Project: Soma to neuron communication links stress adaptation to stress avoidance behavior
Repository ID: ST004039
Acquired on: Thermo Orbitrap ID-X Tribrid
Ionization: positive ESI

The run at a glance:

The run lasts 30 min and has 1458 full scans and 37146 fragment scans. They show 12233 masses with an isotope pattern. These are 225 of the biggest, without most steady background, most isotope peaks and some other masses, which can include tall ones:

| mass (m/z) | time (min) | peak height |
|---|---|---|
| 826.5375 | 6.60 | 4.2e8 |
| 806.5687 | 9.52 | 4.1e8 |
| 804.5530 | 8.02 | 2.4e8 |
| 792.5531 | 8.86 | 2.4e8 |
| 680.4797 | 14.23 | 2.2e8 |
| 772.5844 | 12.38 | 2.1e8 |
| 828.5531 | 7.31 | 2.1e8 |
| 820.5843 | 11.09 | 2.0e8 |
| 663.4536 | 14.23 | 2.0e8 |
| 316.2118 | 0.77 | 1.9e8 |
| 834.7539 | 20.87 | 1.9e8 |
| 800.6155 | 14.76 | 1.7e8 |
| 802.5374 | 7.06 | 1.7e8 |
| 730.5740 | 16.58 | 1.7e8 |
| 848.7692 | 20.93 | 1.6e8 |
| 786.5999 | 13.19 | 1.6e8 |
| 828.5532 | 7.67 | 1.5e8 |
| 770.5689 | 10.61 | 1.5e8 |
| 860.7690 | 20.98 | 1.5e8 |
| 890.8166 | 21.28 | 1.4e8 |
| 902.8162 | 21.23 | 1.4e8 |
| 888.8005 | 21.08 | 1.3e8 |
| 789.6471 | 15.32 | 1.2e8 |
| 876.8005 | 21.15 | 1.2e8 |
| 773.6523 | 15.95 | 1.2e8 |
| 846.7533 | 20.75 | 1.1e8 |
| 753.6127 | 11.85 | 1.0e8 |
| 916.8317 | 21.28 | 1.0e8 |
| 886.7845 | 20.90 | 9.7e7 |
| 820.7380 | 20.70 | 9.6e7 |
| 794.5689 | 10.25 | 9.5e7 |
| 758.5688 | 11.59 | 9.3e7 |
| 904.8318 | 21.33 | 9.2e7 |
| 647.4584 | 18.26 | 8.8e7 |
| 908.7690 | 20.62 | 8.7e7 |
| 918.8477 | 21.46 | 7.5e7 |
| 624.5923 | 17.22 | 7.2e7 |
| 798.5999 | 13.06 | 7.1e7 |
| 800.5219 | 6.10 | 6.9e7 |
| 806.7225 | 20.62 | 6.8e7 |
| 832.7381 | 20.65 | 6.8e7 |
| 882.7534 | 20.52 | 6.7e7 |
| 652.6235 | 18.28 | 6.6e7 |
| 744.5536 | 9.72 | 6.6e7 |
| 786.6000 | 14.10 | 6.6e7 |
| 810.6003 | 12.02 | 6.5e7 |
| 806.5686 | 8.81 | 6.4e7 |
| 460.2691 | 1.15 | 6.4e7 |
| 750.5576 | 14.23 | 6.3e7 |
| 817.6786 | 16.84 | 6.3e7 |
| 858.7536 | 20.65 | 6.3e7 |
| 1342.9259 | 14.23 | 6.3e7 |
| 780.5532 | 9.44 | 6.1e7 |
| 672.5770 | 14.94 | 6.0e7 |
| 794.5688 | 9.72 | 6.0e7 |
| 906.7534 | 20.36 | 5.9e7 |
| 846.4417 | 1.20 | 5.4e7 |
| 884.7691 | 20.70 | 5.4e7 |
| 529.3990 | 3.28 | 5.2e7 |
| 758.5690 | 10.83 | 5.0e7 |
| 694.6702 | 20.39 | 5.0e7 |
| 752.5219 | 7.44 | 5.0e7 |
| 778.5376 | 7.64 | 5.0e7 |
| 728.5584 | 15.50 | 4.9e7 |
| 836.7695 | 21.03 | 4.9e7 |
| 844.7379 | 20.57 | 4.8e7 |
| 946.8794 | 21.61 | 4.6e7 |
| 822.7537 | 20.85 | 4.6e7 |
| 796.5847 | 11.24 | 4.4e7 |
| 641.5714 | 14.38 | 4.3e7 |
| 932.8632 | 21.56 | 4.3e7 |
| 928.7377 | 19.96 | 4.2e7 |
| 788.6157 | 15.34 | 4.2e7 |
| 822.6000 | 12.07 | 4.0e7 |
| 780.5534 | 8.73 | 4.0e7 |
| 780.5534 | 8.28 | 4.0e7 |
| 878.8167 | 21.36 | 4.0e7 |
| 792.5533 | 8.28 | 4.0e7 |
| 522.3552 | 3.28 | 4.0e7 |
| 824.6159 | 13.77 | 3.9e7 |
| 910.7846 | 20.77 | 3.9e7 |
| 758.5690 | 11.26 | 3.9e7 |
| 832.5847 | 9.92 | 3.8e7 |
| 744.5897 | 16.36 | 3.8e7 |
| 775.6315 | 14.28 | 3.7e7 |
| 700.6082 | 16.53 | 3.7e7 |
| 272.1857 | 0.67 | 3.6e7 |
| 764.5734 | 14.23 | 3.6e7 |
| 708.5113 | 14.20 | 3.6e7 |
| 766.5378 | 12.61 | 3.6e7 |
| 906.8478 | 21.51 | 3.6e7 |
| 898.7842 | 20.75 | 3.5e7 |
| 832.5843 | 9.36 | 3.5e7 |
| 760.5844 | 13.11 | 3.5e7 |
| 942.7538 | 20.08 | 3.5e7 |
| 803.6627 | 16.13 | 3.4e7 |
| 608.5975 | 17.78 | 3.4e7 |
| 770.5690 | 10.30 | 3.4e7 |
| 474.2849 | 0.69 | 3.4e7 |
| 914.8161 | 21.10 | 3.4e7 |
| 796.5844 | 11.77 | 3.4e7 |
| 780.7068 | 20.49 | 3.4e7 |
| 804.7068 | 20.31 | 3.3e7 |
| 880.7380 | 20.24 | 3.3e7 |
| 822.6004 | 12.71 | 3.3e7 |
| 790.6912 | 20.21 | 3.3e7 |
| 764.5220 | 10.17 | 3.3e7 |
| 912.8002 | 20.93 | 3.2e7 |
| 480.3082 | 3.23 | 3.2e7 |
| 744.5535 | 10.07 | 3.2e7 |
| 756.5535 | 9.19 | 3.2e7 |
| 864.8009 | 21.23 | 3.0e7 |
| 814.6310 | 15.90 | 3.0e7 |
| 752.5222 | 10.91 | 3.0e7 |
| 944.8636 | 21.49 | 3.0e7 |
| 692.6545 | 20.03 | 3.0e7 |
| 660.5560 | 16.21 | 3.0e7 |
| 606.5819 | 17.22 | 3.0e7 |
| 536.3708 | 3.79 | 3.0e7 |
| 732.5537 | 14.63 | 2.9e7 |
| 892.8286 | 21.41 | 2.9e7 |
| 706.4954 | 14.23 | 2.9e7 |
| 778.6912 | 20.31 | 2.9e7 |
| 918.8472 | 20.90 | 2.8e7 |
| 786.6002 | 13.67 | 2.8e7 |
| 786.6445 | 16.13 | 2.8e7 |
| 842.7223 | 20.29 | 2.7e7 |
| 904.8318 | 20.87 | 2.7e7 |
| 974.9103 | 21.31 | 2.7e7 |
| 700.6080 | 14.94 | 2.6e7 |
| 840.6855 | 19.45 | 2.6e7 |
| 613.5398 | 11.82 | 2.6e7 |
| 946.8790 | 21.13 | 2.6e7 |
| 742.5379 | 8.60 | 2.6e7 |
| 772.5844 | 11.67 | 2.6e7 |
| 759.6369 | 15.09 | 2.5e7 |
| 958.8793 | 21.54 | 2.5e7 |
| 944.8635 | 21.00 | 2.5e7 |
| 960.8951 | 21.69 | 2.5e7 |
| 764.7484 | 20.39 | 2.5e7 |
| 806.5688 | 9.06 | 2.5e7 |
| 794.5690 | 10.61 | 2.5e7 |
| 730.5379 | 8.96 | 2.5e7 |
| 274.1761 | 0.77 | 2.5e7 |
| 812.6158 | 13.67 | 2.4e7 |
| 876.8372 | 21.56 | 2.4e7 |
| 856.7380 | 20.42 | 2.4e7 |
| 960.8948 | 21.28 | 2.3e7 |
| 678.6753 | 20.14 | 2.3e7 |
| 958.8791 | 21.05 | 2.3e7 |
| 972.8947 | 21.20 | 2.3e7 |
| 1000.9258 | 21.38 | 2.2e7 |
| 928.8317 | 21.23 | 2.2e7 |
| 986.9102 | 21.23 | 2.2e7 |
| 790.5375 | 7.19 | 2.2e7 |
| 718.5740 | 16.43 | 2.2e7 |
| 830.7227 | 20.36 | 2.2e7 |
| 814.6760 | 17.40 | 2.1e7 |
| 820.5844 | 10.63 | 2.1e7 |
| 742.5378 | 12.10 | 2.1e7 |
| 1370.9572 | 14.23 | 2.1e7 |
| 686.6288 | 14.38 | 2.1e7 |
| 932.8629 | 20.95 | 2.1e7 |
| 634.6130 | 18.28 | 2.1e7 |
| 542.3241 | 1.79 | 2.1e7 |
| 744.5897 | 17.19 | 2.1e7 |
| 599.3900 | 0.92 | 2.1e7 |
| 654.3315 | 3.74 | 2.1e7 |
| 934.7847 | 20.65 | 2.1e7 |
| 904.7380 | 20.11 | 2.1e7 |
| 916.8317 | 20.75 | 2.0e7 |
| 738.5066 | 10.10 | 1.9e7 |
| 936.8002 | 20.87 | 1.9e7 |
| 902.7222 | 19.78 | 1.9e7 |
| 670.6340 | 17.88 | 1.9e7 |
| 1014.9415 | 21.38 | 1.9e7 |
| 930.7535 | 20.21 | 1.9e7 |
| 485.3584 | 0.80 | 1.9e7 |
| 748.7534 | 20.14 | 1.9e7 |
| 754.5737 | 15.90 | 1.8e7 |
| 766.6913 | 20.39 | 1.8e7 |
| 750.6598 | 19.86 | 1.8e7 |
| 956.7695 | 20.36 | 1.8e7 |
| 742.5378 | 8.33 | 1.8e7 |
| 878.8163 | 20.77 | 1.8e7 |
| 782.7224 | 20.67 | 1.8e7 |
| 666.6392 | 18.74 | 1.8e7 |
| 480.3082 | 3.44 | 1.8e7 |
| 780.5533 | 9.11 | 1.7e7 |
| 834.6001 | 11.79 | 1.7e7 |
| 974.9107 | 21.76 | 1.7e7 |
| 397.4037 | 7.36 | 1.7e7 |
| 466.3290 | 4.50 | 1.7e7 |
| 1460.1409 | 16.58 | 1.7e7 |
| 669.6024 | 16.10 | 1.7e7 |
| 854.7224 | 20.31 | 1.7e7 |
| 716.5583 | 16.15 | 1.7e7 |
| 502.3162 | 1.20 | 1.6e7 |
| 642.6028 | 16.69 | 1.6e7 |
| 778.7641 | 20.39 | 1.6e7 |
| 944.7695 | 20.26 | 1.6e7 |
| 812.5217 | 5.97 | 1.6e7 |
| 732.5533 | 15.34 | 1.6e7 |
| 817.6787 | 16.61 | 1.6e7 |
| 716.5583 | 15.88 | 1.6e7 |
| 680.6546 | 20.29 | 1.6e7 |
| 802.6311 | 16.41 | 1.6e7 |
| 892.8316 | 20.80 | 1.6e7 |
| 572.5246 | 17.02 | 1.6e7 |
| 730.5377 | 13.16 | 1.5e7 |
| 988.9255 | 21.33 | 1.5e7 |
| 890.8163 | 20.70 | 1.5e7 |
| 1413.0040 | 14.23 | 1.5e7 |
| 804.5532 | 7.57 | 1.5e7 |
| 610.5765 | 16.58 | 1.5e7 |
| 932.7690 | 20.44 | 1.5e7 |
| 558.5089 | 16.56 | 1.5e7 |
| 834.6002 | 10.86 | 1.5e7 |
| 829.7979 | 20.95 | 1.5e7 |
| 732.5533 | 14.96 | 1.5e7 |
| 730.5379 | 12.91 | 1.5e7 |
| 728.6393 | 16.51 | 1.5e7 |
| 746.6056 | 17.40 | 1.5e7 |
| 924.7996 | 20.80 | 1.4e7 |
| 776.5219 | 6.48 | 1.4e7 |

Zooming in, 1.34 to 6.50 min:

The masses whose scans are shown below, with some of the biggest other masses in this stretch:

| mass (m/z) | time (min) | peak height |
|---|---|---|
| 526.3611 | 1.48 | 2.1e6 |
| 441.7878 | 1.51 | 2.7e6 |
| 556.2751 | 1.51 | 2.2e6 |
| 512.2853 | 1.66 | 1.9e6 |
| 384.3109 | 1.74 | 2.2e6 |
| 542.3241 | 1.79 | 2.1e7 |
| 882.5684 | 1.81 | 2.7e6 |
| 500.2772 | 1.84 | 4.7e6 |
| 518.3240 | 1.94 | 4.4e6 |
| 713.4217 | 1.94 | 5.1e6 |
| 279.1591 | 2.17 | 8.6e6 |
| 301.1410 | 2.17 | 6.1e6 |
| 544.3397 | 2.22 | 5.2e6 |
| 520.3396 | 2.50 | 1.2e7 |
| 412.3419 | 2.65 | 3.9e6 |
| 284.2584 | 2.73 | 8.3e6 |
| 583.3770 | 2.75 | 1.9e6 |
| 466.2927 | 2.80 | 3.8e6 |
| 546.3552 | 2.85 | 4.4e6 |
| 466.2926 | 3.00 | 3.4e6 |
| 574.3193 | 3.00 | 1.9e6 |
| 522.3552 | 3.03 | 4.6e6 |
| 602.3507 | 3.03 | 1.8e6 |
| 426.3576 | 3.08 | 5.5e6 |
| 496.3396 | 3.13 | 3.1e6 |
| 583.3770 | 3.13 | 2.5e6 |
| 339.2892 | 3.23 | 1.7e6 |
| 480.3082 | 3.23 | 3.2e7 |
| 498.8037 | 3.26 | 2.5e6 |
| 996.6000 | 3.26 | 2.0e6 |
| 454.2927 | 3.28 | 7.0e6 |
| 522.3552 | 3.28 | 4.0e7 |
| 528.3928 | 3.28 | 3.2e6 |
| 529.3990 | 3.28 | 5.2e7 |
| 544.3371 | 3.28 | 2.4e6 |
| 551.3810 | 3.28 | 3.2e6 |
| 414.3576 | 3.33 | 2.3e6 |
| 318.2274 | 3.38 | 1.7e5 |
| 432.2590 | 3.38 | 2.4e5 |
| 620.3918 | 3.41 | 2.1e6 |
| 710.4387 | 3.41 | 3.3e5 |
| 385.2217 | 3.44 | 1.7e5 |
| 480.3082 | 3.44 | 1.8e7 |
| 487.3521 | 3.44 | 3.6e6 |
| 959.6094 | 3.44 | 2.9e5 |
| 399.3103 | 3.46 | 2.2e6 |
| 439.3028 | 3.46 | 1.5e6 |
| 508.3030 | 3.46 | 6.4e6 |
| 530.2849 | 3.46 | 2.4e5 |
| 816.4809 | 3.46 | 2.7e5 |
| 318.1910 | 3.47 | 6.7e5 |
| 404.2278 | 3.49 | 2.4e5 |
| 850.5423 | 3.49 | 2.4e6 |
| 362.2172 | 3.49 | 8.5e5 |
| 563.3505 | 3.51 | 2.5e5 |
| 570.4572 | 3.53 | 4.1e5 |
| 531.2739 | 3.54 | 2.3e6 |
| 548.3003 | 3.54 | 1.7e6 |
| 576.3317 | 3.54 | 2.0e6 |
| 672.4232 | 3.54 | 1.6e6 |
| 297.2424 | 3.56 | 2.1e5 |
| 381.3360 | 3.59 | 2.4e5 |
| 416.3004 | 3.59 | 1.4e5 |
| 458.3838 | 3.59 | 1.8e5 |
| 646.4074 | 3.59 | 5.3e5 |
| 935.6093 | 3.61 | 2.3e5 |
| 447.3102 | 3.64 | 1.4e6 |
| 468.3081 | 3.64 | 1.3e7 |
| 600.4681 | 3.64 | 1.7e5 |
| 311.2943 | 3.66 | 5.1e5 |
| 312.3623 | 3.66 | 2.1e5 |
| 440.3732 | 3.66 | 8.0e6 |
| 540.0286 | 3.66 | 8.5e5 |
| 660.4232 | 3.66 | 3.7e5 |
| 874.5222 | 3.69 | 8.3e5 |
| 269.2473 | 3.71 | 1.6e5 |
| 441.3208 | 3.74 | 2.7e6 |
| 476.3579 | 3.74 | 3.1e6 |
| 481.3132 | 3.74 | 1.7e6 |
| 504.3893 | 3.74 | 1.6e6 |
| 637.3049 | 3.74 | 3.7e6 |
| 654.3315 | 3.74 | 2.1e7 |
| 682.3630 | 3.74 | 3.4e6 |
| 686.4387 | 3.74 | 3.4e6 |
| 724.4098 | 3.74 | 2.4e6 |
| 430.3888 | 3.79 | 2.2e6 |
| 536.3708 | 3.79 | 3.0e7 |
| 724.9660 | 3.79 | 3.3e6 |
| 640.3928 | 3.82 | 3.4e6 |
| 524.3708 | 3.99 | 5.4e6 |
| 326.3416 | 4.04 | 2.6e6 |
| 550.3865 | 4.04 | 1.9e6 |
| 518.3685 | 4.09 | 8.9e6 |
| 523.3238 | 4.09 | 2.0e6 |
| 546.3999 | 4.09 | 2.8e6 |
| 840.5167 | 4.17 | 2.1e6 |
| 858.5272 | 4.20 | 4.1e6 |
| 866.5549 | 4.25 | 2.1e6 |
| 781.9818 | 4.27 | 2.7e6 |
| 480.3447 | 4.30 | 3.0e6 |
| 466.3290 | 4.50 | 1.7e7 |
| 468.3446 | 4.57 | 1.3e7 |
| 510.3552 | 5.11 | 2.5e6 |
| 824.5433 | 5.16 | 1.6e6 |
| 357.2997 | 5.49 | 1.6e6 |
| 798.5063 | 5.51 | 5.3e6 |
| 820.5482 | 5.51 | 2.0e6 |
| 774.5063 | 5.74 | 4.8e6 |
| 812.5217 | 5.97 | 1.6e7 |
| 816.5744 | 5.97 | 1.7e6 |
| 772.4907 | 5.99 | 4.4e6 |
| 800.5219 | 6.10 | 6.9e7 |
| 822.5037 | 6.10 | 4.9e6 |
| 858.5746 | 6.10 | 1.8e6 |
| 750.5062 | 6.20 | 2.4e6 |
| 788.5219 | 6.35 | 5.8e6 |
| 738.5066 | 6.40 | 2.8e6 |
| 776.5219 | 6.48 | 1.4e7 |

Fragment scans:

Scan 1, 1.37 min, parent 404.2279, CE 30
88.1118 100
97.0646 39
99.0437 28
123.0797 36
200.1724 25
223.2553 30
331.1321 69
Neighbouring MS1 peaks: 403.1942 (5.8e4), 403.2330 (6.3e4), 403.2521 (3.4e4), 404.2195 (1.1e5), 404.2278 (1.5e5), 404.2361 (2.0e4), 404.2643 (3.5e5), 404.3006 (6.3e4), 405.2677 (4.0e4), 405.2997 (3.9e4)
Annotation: By mass alone: 99.0437 C5H7O2+, 97.0646 C6H9O+, 88.1118 C5H14N+. The spectrum may be mixed.

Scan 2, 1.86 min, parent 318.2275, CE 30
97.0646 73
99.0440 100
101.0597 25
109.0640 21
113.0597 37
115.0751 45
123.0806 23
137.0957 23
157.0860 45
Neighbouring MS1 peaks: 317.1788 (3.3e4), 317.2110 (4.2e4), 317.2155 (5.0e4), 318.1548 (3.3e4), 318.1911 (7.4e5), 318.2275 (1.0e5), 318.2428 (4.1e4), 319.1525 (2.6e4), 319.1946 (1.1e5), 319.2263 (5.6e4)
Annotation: Ion formula probably C16H32NO5+. Confidence 0.83. The spectrum may be mixed.
Peak assignments:
m/z 97.0646 C6H9O+
m/z 99.0440 C5H7O2+
m/z 101.0597 C5H9O2+
m/z 109.0640 C7H9O+
m/z 113.0597 C6H9O2+
m/z 115.0751 C6H11O2+
m/z 123.0806 C8H11O+
m/z 137.0957 C9H13O+
m/z 157.0860 C8H13O3+

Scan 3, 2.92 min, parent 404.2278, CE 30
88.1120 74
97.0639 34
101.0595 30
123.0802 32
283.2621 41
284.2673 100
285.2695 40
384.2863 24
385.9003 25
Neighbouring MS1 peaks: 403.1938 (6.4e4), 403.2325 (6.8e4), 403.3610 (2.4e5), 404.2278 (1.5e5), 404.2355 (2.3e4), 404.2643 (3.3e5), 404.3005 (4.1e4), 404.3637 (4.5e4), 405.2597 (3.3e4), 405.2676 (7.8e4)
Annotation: By mass alone: 123.0802 C8H11O+, 101.0595 C5H9O2+, 88.1120 C5H14N+. The spectrum may be mixed.

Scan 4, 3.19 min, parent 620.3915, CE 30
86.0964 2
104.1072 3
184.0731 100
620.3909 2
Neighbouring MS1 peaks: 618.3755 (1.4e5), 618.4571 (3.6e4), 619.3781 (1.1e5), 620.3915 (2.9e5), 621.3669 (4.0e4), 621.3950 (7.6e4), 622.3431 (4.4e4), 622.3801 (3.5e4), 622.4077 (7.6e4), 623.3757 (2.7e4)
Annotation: The ion is C31H59NO9P+. Confidence 0.97. Likely class: Glycerophospholipids.
Peak assignments:
m/z 184.0731 C5H15NO4P+
m/z 620.3909 C31H59NO9P+ precursor

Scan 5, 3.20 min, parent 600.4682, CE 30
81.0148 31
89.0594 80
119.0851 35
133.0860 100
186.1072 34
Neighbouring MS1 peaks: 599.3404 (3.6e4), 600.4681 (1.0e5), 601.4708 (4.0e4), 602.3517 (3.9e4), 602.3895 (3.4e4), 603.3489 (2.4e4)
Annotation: [M+NH4]+ of C30H62O10; a weak lead is Polidocanol, CCCCCCCCCCCCOCCOCCOCCOCCOCCOCCOCCOCCOCCO or something close to it. Confidence 0.67.
Candidates for C30H62O10 [M+NH4]+, with the chance of each:
Polidocanol, CCCCCCCCCCCCOCCOCCOCCOCCOCCOCCOCCOCCOCCO: 32%
CCCCCCCOCCOCCOCCOCCOCCOCCOCCOCCOCCOCCCCC: 10%
CCCCCCOCCOCCOCCOCCOCCOCCOCCOCCOCCOCCCCCC: 9%
something else: 49%
Peak assignments:
m/z 89.0594 C4H9O2+
m/z 119.0851 C9H11+
m/z 133.0860 C6H13O3+

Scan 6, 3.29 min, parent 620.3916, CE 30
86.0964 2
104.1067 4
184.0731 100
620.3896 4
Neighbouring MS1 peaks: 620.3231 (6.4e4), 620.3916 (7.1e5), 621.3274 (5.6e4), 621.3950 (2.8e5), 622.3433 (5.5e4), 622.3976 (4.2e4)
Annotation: The ion is C31H59NO9P+. Confidence 0.97. Likely class: Glycerophospholipids.
Peak assignments:
m/z 104.1067 C5H14NO+
m/z 184.0731 C5H15NO4P+
m/z 620.3896 C31H59NO9P+ precursor

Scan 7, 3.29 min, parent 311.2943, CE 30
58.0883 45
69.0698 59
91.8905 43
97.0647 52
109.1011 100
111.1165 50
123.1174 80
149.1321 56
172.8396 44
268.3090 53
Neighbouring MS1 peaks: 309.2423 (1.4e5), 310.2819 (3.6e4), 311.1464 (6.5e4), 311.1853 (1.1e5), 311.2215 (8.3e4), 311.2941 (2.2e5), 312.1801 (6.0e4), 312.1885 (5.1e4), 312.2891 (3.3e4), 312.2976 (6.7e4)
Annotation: The ion is C20H39O2+. Confidence 0.96.
Candidates for C20H38O2 [M+H]+, with the chance of each:
CCC(C)(O)CCC1C(C)CC(O)C2C(C)(C)CCCC12C: 14%
CC(CCO)CCC1C(C)C(O)CC2C(C)(C)CCCC12C (in silico): 3%
something else: 83%
Peak assignments:
m/z 69.0698 C5H9+
m/z 97.0647 C6H9O+
m/z 109.1011 C8H13+
m/z 111.1165 C8H15+
m/z 123.1174 C9H15+
m/z 149.1321 C11H17+

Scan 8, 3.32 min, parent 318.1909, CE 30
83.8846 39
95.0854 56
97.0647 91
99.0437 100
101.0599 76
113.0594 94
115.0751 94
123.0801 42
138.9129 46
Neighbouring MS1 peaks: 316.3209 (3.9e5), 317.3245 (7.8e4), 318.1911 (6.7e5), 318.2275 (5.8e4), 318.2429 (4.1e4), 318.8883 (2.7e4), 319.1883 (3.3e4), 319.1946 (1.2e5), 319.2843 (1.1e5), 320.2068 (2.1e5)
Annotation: Ion formula probably C15H28NO6+. Confidence 0.87.
Peak assignments:
m/z 95.0854 C7H11+
m/z 97.0647 C6H9O+
m/z 99.0437 C5H7O2+
m/z 101.0599 C5H9O2+
m/z 113.0594 C6H9O2+
m/z 115.0751 C6H11O2+
m/z 123.0801 C8H11O+

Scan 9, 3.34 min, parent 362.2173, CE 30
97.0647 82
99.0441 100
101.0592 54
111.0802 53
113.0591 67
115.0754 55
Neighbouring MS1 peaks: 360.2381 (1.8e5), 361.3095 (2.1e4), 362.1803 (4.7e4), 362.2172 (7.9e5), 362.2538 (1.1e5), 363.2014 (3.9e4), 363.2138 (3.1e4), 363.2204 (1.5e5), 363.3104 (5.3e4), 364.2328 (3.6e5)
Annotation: The ion is C17H32NO7+. Confidence 0.97.
Peak assignments:
m/z 97.0647 C6H9O+
m/z 99.0441 C5H7O2+
m/z 101.0592 C5H9O2+
m/z 111.0802 C7H11O+
m/z 113.0591 C6H9O2+
m/z 115.0754 C6H11O2+

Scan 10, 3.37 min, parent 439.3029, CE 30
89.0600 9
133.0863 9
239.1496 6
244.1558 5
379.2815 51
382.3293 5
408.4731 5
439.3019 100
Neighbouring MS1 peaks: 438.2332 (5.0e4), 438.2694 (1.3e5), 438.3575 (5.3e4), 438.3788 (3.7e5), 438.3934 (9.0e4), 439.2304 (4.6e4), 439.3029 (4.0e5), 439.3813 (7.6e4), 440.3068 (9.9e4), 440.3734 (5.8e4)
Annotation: Ion C23H44NaO6+, likely [M+Na]+ of C23H44O6; structure open. Confidence 0.96.
Peak assignments:
m/z 379.2815 C21H40NaO4+ loss of C2H4O2
m/z 439.3019 C23H44NaO6+ precursor

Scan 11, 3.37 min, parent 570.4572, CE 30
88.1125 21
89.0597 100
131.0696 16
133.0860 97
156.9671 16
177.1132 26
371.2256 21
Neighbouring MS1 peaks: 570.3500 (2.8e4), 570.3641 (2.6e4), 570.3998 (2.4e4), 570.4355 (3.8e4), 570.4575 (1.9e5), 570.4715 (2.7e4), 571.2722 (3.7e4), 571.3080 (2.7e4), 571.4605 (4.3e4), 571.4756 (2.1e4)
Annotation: The ion is C29H64NO9+. Confidence 0.97.
Peak assignments:
m/z 89.0597 C4H9O2+
m/z 131.0696 C6H11O3+
m/z 133.0860 C6H13O3+

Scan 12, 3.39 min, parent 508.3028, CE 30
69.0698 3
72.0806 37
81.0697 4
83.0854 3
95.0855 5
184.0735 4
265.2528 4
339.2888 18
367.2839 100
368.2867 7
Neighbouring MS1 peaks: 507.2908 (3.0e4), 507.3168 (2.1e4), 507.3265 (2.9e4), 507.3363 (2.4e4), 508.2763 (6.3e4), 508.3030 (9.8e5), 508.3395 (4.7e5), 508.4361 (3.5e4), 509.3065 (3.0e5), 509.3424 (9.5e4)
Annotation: Ion C24H47NO8P+, likely [M+H]+ of C24H46NO8P; structure open. Confidence 0.95.
Candidates for C24H46NO8P [M+H]+, with the chance of each:
CCCCCCCCC=CCCCCCCCC(=O)OCC(COP(=O)(O)OCCN)OC=O (in silico): 7%
CCCCCCCCC=CCCCCCCCC(=O)OC(COC=O)COP(=O)(O)OCCN (in silico): 4%
something else: 89%
Peak assignments:
m/z 72.0806 C4H10N+
m/z 95.0855 C7H11+
m/z 339.2888 C21H39O3+
m/z 367.2839 C22H39O4+

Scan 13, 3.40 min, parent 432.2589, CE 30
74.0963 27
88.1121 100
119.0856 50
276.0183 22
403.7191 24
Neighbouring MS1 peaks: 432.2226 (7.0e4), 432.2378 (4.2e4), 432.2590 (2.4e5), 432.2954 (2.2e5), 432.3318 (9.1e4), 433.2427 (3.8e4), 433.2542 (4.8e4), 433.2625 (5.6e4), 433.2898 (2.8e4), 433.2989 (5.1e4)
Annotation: Formula candidates: C21H38NO8+ 0.83. By mass alone: 119.0856 C9H11+, 88.1121 C5H14N+, 74.0963 C4H12N+. The spectrum may be mixed.

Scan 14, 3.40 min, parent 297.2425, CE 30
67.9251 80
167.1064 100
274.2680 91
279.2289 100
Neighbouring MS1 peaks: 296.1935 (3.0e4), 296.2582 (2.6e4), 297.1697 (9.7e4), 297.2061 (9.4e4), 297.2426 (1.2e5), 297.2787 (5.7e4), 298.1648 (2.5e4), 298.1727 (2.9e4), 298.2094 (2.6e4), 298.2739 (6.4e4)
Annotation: Ion formula probably C18H33O3+. May be an in-source fragment. The spectrum may be mixed.

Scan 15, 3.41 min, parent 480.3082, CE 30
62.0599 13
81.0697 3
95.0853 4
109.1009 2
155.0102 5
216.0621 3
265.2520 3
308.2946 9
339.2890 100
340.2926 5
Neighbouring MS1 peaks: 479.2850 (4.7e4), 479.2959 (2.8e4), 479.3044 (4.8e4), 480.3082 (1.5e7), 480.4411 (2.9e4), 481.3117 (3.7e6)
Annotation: lysophosphatidylethanolamine; LPE 18:1; C23H46NO7P; [M+H]+.
Peak assignments:
m/z 62.0599 C2H8NO+
m/z 155.0102 C3H8O5P+
m/z 308.2946 C20H38NO+
m/z 339.2890 C21H39O3+

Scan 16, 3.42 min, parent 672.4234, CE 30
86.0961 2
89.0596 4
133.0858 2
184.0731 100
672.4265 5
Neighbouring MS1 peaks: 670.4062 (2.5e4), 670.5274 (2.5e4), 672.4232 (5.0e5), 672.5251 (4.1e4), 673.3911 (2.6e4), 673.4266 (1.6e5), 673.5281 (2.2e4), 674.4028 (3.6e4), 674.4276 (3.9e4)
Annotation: Ion C35H63NO9P+, likely [M+H]+ of C35H62NO9P; structure open. Confidence 0.85. Likely class: Glycerophospholipids.
Peak assignments:
m/z 184.0731 C5H15NO4P+
m/z 672.4265 C35H63NO9P+ precursor

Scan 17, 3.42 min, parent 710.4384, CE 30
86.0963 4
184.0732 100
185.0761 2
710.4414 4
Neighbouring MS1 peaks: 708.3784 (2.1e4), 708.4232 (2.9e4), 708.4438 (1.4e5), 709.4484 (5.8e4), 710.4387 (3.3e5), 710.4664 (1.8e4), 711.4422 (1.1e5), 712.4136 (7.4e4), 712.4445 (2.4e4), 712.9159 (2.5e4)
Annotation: Tentatively the lipid PS O-32:6 (C38H64NO9P, [M+H]+). This scan alone may not settle the call. Confidence 0.67.
Peak assignments:
m/z 184.0732 C5H15NO4P+
m/z 710.4414 C38H65NO9P+ precursor

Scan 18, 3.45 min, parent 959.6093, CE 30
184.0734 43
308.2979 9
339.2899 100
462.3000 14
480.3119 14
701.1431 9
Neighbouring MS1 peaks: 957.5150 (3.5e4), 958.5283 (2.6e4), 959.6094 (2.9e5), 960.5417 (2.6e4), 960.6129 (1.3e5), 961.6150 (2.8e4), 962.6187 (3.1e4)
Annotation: Elutes with scan 15, and together they fit one molecule, C23H46NO7P, as [M+H]+ there and [2M+H]+ here. That would make the ion C46H93N2O14P2+.

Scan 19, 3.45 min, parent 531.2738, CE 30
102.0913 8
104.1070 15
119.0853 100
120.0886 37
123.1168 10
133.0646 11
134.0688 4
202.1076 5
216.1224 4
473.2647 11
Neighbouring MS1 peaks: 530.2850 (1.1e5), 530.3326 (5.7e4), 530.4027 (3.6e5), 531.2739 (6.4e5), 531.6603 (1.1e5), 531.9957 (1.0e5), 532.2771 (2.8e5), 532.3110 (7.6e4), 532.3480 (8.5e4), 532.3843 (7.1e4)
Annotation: By mass alone: 123.1168 C9H15+, 119.0853 C9H11+, 104.1070 C5H14NO+, 102.0913 C5H12NO+.

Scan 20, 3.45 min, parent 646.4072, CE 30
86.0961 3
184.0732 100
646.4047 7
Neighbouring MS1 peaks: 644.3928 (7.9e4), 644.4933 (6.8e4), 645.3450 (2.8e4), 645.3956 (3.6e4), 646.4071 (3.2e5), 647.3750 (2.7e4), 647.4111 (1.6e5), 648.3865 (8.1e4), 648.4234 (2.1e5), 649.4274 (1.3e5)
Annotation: Ion formula probably C33H61NO9P+.
Peak assignments:
m/z 184.0732 C5H15NO4P+
m/z 646.4047 C33H61NO9P+ precursor

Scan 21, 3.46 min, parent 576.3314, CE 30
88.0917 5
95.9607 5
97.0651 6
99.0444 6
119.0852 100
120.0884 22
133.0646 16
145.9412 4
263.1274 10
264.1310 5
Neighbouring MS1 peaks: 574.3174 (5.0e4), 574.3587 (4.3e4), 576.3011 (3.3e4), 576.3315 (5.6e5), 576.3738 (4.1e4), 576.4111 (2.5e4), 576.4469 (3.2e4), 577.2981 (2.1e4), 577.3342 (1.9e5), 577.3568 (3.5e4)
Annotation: By mass alone: 119.0852 C9H11+, 97.0651 C6H9O+.

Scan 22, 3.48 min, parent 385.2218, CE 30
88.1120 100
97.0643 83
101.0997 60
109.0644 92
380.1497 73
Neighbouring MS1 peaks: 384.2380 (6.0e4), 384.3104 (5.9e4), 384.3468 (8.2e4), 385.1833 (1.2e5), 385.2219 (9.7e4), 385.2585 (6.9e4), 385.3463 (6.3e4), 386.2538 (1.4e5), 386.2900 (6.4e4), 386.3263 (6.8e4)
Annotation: Ion formula probably C20H33O7+. This ion alone may not settle the call. The spectrum may be mixed.

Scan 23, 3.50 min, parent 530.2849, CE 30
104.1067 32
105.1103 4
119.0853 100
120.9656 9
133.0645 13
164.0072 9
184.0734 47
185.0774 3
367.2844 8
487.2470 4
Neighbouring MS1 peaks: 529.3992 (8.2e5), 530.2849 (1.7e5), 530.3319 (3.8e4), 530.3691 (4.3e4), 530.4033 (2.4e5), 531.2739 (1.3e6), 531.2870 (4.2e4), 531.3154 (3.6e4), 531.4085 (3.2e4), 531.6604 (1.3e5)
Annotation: Comes out with scan 12, and together they fit one molecule, C24H46NO8P, as [M+H]+ there and [M+Na]+ here. Lipid PE 19:1 (C24H46NO8P, [M+Na]+); chains and positions are not fixed. This ion alone may not settle the call. Confidence 0.91.
Peak assignments:
m/z 104.1067 C5H14NO+
m/z 119.0853 C9H11+
m/z 133.0645 C9H9O+
m/z 164.0072 C2H8NNaO4P+
m/z 367.2844 C22H39O4+

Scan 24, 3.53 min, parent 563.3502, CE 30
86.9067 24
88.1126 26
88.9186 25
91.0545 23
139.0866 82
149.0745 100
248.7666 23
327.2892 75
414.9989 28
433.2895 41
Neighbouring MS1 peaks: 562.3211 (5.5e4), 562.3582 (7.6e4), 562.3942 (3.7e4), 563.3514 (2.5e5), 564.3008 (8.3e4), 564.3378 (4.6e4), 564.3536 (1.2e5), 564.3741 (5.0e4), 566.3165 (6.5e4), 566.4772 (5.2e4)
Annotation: By mass alone: 139.0866 C7H11N2O+, 91.0545 C7H7+. Often a marker: 91.0545 (benzyl or tropylium); isomers are possible.

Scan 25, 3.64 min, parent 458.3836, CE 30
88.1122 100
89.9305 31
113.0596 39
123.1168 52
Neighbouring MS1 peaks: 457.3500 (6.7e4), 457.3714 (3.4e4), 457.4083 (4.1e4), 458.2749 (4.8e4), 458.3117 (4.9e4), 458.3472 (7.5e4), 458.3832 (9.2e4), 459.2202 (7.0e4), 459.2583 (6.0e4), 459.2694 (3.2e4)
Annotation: Ion formula probably C26H52NO5+. This ion alone may not settle the call. Confidence 0.60. The spectrum may be mixed.
Peak assignments:
m/z 88.1122 C5H14N+
m/z 113.0596 C6H9O2+
m/z 123.1168 C9H15+

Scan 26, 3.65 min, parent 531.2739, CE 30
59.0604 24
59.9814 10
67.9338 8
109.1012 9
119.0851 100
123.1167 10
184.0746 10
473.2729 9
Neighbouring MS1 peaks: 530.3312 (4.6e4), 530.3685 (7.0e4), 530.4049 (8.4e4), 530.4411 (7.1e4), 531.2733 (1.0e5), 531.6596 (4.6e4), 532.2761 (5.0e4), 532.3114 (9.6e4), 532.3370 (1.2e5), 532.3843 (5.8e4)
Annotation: By mass alone: 123.1167 C9H15+, 119.0851 C9H11+, 109.1012 C8H13+, 59.0604 C2H7N2+. The spectrum may be mixed.

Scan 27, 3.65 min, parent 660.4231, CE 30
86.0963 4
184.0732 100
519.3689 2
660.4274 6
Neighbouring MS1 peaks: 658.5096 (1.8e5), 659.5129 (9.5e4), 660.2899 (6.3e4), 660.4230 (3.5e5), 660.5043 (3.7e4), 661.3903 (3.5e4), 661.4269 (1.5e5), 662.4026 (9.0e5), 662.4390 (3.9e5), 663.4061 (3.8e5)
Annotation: Tentatively the lipid PS 28:1 (C34H64NO10P, [M+H-H2O]+). This scan alone may not settle the call. Confidence 0.65.
Peak assignments:
m/z 86.0963 C5H12N+
m/z 184.0732 C5H15NO4P+
m/z 660.4274 C34H63NO9P+ precursor

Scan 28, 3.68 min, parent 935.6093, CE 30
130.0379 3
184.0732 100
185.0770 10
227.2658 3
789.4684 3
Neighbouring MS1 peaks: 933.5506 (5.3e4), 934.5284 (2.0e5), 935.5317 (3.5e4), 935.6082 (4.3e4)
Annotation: Tentatively the lipid LPE 17:0 (C22H46NO7P, [2M+H]+). This ion alone may not settle the call. Confidence 0.81.
Peak assignments:
m/z 184.0732 C5H15NO4P+

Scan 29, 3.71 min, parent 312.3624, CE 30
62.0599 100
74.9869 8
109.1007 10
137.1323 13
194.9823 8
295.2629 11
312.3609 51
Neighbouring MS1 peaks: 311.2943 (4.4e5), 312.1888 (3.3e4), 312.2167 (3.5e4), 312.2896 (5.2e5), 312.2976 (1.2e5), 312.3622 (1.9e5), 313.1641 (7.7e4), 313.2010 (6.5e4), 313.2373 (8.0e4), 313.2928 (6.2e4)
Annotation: By mass alone: 109.1007 C8H13+, 62.0599 C2H8NO+. The spectrum may be mixed.

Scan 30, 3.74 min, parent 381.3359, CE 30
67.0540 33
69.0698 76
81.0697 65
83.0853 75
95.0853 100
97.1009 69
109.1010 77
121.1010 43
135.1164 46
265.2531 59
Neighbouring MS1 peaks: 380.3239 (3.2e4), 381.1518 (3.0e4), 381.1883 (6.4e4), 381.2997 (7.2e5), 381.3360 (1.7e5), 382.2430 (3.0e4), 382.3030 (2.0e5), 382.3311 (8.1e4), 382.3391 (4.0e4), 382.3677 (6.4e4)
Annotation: The ion is C24H45O3+. Confidence 1.00.
Peak assignments:
m/z 67.0540 C5H7+
m/z 69.0698 C5H9+
m/z 81.0697 C6H9+
m/z 83.0853 C6H11+
m/z 95.0853 C7H11+
m/z 97.1009 C7H13+
m/z 109.1010 C8H13+
m/z 121.1010 C9H13+
m/z 135.1164 C10H15+

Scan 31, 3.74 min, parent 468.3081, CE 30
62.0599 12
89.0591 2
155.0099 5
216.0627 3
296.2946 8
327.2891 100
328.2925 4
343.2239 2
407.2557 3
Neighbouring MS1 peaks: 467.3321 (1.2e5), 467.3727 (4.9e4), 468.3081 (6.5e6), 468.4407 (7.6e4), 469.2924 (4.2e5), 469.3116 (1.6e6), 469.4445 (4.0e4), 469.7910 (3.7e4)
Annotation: lysophosphatidylethanolamine; LPE 17:0; C22H46NO7P; [M+H]+. Branching and the place of the chain on the backbone are not determined.
Peak assignments:
m/z 62.0599 C2H8NO+
m/z 155.0099 C3H8O5P+
m/z 296.2946 C19H38NO+
m/z 327.2891 C20H39O3+

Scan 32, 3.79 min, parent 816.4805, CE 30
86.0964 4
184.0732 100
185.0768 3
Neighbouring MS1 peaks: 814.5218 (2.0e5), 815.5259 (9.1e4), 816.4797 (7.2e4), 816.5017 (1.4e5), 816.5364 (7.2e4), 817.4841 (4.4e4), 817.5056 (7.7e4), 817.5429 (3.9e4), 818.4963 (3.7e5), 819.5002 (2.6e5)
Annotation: Ion formula probably C43H72NNaO10P+. This ion alone may not settle the call. Confidence 0.55. The spectrum may be mixed.
Peak assignments:
m/z 86.0964 C5H12N+

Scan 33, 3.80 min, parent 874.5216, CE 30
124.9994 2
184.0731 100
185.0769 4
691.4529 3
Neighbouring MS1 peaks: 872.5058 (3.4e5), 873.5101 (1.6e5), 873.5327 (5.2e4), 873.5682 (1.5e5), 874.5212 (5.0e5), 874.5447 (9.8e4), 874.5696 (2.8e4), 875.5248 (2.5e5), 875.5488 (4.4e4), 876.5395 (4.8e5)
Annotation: Ion formula probably C46H78NNaO11P+. This ion alone may not settle the call. Confidence 0.70.

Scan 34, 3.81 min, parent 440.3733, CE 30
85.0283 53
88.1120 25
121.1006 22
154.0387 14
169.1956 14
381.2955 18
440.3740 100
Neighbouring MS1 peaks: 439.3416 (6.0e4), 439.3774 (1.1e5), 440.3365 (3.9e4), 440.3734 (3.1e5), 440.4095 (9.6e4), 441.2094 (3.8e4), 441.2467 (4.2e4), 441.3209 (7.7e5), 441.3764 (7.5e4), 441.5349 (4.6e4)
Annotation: Tentatively the lipid CAR 19:1 (C26H50NO4, [M]+). Confidence 0.51.
Peak assignments:
m/z 85.0283 C4H5O2+
m/z 88.1120 C5H14N+
m/z 121.1006 C9H13+
m/z 169.1956 C12H25+
m/z 440.3740 C26H50NO4+ precursor

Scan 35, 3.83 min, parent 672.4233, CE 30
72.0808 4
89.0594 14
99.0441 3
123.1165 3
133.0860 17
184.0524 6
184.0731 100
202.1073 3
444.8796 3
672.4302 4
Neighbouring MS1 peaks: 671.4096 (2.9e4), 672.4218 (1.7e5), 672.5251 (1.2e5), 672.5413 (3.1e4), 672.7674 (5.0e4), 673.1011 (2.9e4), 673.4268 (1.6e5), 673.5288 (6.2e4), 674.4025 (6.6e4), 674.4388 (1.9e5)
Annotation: By mass alone: 133.0860 C6H13O3+, 89.0594 C4H9O2+. Often a marker: 133.0860 (polyethylene glycol unit); isomers are possible. The spectrum may be mixed.

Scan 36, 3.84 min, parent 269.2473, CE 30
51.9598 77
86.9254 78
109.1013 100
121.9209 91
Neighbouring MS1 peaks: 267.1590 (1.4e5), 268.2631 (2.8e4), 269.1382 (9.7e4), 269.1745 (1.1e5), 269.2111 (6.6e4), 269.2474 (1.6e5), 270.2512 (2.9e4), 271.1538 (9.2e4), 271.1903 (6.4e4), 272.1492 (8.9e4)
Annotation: Ion formula probably C17H33O2+. Much of the strong signal is not assigned to this ion. The spectrum may be mixed.

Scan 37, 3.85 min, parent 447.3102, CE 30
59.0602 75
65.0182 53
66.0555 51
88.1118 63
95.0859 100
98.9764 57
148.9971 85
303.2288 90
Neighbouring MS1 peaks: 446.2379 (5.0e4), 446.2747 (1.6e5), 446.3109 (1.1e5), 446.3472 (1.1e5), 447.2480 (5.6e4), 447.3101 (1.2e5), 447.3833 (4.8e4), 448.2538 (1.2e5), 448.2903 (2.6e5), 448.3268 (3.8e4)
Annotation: Ion formula probably C27H43O5+. This scan alone may not settle the call. Much of the strong signal is not assigned to this ion. The spectrum may be mixed.

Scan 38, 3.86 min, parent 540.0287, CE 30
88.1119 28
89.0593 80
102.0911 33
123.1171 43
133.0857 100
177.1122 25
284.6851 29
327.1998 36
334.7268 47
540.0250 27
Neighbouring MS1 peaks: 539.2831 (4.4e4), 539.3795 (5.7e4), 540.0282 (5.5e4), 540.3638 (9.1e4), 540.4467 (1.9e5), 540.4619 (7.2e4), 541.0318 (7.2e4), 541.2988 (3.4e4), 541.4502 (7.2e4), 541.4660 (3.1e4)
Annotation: By mass alone: 133.0857 C6H13O3+, 102.0911 C5H12NO+, 89.0593 C4H9O2+, 88.1119 C5H14N+. Often a marker: 133.0857 (polyethylene glycol unit), 89.0593 (polyethylene glycol unit); isomers are possible. The spectrum may be mixed.

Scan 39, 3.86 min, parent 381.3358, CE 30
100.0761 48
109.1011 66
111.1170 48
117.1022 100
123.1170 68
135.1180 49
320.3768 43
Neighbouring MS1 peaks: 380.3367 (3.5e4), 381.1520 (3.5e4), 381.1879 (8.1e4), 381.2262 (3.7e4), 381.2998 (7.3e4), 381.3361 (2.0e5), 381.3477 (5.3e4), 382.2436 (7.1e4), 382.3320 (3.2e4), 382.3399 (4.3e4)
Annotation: The ion is C24H45O3+. This scan alone may not settle the call. The spectrum may be mixed.

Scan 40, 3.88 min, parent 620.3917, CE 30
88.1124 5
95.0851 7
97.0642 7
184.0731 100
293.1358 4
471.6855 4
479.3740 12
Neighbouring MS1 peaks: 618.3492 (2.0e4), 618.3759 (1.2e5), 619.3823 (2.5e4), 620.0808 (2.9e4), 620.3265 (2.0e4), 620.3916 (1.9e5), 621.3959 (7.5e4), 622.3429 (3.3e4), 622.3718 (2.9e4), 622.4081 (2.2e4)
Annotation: The ion is C31H59NO9P+. Confidence 0.91.
Peak assignments:
m/z 88.1124 C5H14N+
m/z 95.0851 C7H11+
m/z 97.0642 C6H9O+
m/z 184.0731 C5H15NO4P+

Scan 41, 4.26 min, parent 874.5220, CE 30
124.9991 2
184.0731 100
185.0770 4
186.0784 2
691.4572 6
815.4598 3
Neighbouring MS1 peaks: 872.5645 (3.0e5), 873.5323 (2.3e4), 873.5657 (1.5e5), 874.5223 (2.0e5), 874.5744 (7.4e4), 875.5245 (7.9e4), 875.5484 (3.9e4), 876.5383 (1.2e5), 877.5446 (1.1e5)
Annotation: Ion formula probably C46H78NNaO11P+. Confidence 0.79. Likely class: Glycerophospholipids. This ion alone may not settle the call.
Peak assignments:
m/z 691.4572 C43H63O7+

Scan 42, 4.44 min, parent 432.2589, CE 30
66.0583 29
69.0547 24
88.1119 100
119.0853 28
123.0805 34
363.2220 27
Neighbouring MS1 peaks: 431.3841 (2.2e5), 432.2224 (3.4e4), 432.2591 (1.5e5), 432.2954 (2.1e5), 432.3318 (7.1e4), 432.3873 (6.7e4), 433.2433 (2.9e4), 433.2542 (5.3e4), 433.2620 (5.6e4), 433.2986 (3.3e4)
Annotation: By mass alone: 123.0805 C8H11O+, 119.0853 C9H11+, 88.1119 C5H14N+. The spectrum may be mixed.

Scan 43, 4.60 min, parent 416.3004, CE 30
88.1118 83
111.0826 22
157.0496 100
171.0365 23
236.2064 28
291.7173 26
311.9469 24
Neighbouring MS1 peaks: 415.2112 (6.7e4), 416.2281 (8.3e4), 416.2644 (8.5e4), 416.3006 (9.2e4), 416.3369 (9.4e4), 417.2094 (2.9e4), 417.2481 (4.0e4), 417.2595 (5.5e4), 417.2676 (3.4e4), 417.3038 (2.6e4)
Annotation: By mass alone: 157.0496 C7H9O4+, 88.1118 C5H14N+. The spectrum may be mixed.

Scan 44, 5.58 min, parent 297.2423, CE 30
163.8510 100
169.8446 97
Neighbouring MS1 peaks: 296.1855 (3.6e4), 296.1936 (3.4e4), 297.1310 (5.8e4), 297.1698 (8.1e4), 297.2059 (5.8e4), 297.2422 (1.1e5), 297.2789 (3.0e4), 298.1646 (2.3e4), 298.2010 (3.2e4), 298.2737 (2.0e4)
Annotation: Ion formula probably C18H33O3+. This scan alone may not settle the call. Much of the strong signal is not assigned to this ion. The spectrum may be mixed.

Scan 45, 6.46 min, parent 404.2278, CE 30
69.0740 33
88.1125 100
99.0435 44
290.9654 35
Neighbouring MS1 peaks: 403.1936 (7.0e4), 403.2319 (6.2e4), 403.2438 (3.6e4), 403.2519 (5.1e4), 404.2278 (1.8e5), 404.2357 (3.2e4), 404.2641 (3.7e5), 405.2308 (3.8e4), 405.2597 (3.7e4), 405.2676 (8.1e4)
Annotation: Ion formula probably C19H34NO8+. Confidence 0.50. The spectrum may be mixed.
Candidates for C19H30O8 [M+NH4]+, with the chance of each:
C=CC(=O)OCCOC(=O)CCCCCOC(=O)CCCCCOC(C)=O: 18%
something else: 82%
Peak assignments:
m/z 88.1125 C5H14N+
m/z 99.0435 C5H7O2+

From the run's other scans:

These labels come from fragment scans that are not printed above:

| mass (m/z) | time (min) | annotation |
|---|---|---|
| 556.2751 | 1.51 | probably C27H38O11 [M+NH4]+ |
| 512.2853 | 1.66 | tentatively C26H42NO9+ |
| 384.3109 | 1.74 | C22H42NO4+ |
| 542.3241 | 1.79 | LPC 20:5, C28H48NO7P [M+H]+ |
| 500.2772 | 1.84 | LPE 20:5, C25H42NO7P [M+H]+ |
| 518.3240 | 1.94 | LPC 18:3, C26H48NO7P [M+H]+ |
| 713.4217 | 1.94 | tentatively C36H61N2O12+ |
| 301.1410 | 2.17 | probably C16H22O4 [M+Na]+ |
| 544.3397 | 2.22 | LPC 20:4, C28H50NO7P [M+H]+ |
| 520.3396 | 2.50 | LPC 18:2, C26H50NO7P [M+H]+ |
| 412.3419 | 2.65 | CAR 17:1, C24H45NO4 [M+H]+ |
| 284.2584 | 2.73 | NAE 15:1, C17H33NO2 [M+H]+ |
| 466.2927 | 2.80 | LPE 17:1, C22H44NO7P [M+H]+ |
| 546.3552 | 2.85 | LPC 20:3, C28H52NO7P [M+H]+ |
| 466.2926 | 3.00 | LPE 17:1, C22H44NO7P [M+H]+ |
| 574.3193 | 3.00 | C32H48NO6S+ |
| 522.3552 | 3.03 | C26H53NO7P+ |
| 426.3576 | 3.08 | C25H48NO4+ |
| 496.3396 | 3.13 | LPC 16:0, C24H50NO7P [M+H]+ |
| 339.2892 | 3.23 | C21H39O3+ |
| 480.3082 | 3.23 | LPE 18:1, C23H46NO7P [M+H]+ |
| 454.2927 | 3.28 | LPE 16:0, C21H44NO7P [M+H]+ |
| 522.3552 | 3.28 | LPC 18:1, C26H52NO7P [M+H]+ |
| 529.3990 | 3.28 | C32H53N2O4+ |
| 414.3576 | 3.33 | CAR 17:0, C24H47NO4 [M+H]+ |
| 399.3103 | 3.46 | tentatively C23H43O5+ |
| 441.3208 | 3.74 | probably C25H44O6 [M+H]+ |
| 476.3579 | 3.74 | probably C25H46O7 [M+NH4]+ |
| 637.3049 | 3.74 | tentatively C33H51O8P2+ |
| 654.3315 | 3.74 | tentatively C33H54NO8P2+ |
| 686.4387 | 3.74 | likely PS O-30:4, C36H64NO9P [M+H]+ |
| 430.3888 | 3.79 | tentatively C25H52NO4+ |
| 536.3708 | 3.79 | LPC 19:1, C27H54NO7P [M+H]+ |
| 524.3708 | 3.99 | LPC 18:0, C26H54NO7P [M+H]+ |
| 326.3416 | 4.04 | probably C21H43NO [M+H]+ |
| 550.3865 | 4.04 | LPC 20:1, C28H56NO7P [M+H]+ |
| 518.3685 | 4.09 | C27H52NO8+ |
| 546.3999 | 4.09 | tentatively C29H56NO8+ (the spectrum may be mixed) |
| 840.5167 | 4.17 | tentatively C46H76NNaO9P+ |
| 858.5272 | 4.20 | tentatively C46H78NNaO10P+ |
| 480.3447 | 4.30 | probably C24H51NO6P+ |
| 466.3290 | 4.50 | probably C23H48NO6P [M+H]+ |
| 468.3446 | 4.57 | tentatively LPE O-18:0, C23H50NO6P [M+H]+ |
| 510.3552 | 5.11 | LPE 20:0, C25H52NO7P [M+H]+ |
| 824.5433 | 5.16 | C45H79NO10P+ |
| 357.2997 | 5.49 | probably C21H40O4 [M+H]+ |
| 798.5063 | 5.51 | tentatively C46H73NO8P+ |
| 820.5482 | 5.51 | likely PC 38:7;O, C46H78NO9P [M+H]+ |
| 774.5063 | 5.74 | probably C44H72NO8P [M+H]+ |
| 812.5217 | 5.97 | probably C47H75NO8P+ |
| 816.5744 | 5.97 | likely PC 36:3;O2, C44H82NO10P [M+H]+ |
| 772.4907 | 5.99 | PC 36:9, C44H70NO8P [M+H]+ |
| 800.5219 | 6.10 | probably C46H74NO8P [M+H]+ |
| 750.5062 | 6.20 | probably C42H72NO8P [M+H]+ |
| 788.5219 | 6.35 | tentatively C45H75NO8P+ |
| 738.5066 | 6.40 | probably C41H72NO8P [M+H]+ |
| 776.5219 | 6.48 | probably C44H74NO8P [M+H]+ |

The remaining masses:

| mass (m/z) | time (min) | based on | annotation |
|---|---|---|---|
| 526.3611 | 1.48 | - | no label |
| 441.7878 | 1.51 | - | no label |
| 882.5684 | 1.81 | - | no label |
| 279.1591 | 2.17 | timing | probably [M+H]+ of the molecule that gives 301.1410 (C16H22O4) |
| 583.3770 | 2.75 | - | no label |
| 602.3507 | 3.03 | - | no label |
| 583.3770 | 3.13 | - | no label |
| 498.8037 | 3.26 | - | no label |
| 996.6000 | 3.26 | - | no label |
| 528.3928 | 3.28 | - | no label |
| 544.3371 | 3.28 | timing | probably [M+Na]+ of the molecule that gives 522.3552 (LPC 18:1) |
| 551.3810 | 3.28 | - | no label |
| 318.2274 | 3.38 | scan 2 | tentatively C16H32NO5+ (the spectrum may be mixed) |
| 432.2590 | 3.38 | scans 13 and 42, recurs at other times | no label (perhaps background, or a peak's tail) |
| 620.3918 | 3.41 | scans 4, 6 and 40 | C31H59NO9P+ |
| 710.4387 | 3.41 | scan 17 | tentatively PS O-32:6, C38H64NO9P [M+H]+ |
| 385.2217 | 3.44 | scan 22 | tentatively C20H33O7+ (the spectrum may be mixed) |
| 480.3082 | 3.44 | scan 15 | LPE 18:1, C23H46NO7P [M+H]+ |
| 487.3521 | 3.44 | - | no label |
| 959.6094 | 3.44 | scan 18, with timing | probably [2M+H]+ of the molecule that gives 480.3082 (LPE 18:1) |
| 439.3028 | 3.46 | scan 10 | probably C23H44O6 [M+Na]+ |
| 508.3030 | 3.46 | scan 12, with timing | probably [M+H]+ of the molecule that gives 530.2849 (likely PE 19:1) |
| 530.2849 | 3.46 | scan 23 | likely PE 19:1, C24H46NO8P [M+Na]+ |
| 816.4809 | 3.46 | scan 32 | tentatively C43H72NNaO10P+ (the spectrum may be mixed) |
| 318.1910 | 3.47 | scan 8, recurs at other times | tentatively C15H28NO6+ (perhaps background, or a peak's tail) |
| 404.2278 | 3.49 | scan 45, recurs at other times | tentatively C19H34NO8+ (the spectrum may be mixed) (perhaps background, or a peak's tail) |
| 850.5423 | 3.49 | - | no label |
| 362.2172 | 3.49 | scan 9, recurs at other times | C17H32NO7+ (perhaps background, or a peak's tail) |
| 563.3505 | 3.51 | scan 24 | no label |
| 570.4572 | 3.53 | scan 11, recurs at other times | C29H64NO9+ (perhaps background, or a peak's tail) |
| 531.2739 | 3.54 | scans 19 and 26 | no label |
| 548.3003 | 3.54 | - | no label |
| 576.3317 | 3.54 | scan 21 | no label |
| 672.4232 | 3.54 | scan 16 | probably C35H62NO9P [M+H]+ |
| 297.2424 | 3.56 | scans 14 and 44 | tentatively C18H33O3+ (the spectrum may be mixed) |
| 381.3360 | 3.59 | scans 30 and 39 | C24H45O3+ |
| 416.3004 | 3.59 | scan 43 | no label |
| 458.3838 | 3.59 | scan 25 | tentatively C26H52NO5+ (the spectrum may be mixed) |
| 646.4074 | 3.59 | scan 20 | tentatively C33H61NO9P+ |
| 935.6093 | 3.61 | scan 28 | tentatively LPE 17:0, C22H46NO7P [2M+H]+ |
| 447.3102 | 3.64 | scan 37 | tentatively C27H43O5+ (the spectrum may be mixed) |
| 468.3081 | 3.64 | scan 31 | LPE 17:0, C22H46NO7P [M+H]+ |
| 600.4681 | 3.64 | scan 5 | tentatively Polidocanol or an isomer, C30H62O10 [M+NH4]+, usually a lab contaminant |
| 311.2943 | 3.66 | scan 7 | C20H39O2+ |
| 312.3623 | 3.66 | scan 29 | no label |
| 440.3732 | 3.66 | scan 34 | tentatively CAR 19:1, C26H50NO4 [M]+ |
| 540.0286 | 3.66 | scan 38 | no label |
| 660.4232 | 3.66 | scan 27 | tentatively PS 28:1, C34H64NO10P [M+H-H2O]+ |
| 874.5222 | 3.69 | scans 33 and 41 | tentatively C46H78NNaO11P+ |
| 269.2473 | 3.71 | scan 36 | tentatively C17H33O2+ (the spectrum may be mixed) |
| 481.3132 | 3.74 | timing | probably [M+Na]+ of the molecule that gives 476.3579 (C25H46O7) |
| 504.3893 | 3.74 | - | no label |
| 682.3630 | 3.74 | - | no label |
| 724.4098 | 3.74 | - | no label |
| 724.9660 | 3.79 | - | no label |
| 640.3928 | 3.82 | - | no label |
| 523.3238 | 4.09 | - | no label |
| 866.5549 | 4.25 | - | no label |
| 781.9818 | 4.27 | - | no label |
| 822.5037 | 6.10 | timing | probably [M+Na]+ of the molecule that gives 800.5219 (C46H74NO8P) |
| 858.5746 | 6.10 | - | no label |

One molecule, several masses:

- At 2.17 min, 2 masses probably come from one molecule, C16H22O4: 301.1410 [M+Na]+ and 279.1591 [M+H]+.
- At 3.28 min, 2 masses probably come from one molecule, LPC 18:1 (C26H52NO7P): 522.3552 [M+H]+ and 544.3371 [M+Na]+.
- At 3.44 min, 2 masses probably come from one molecule, LPE 18:1 (C23H46NO7P): 480.3082 [M+H]+ and 959.6094 [2M+H]+.
- At 3.46 min, 2 masses probably come from one molecule, likely PE 19:1 (C24H46NO8P): 530.2849 [M+Na]+ and 508.3030 [M+H]+.
- At 3.74 min, 2 masses probably come from one molecule, C25H46O7: 476.3579 [M+NH4]+ and 481.3132 [M+Na]+.
- At 6.10 min, 2 masses probably come from one molecule, C46H74NO8P: 800.5219 [M+H]+ and 822.5037 [M+Na]+.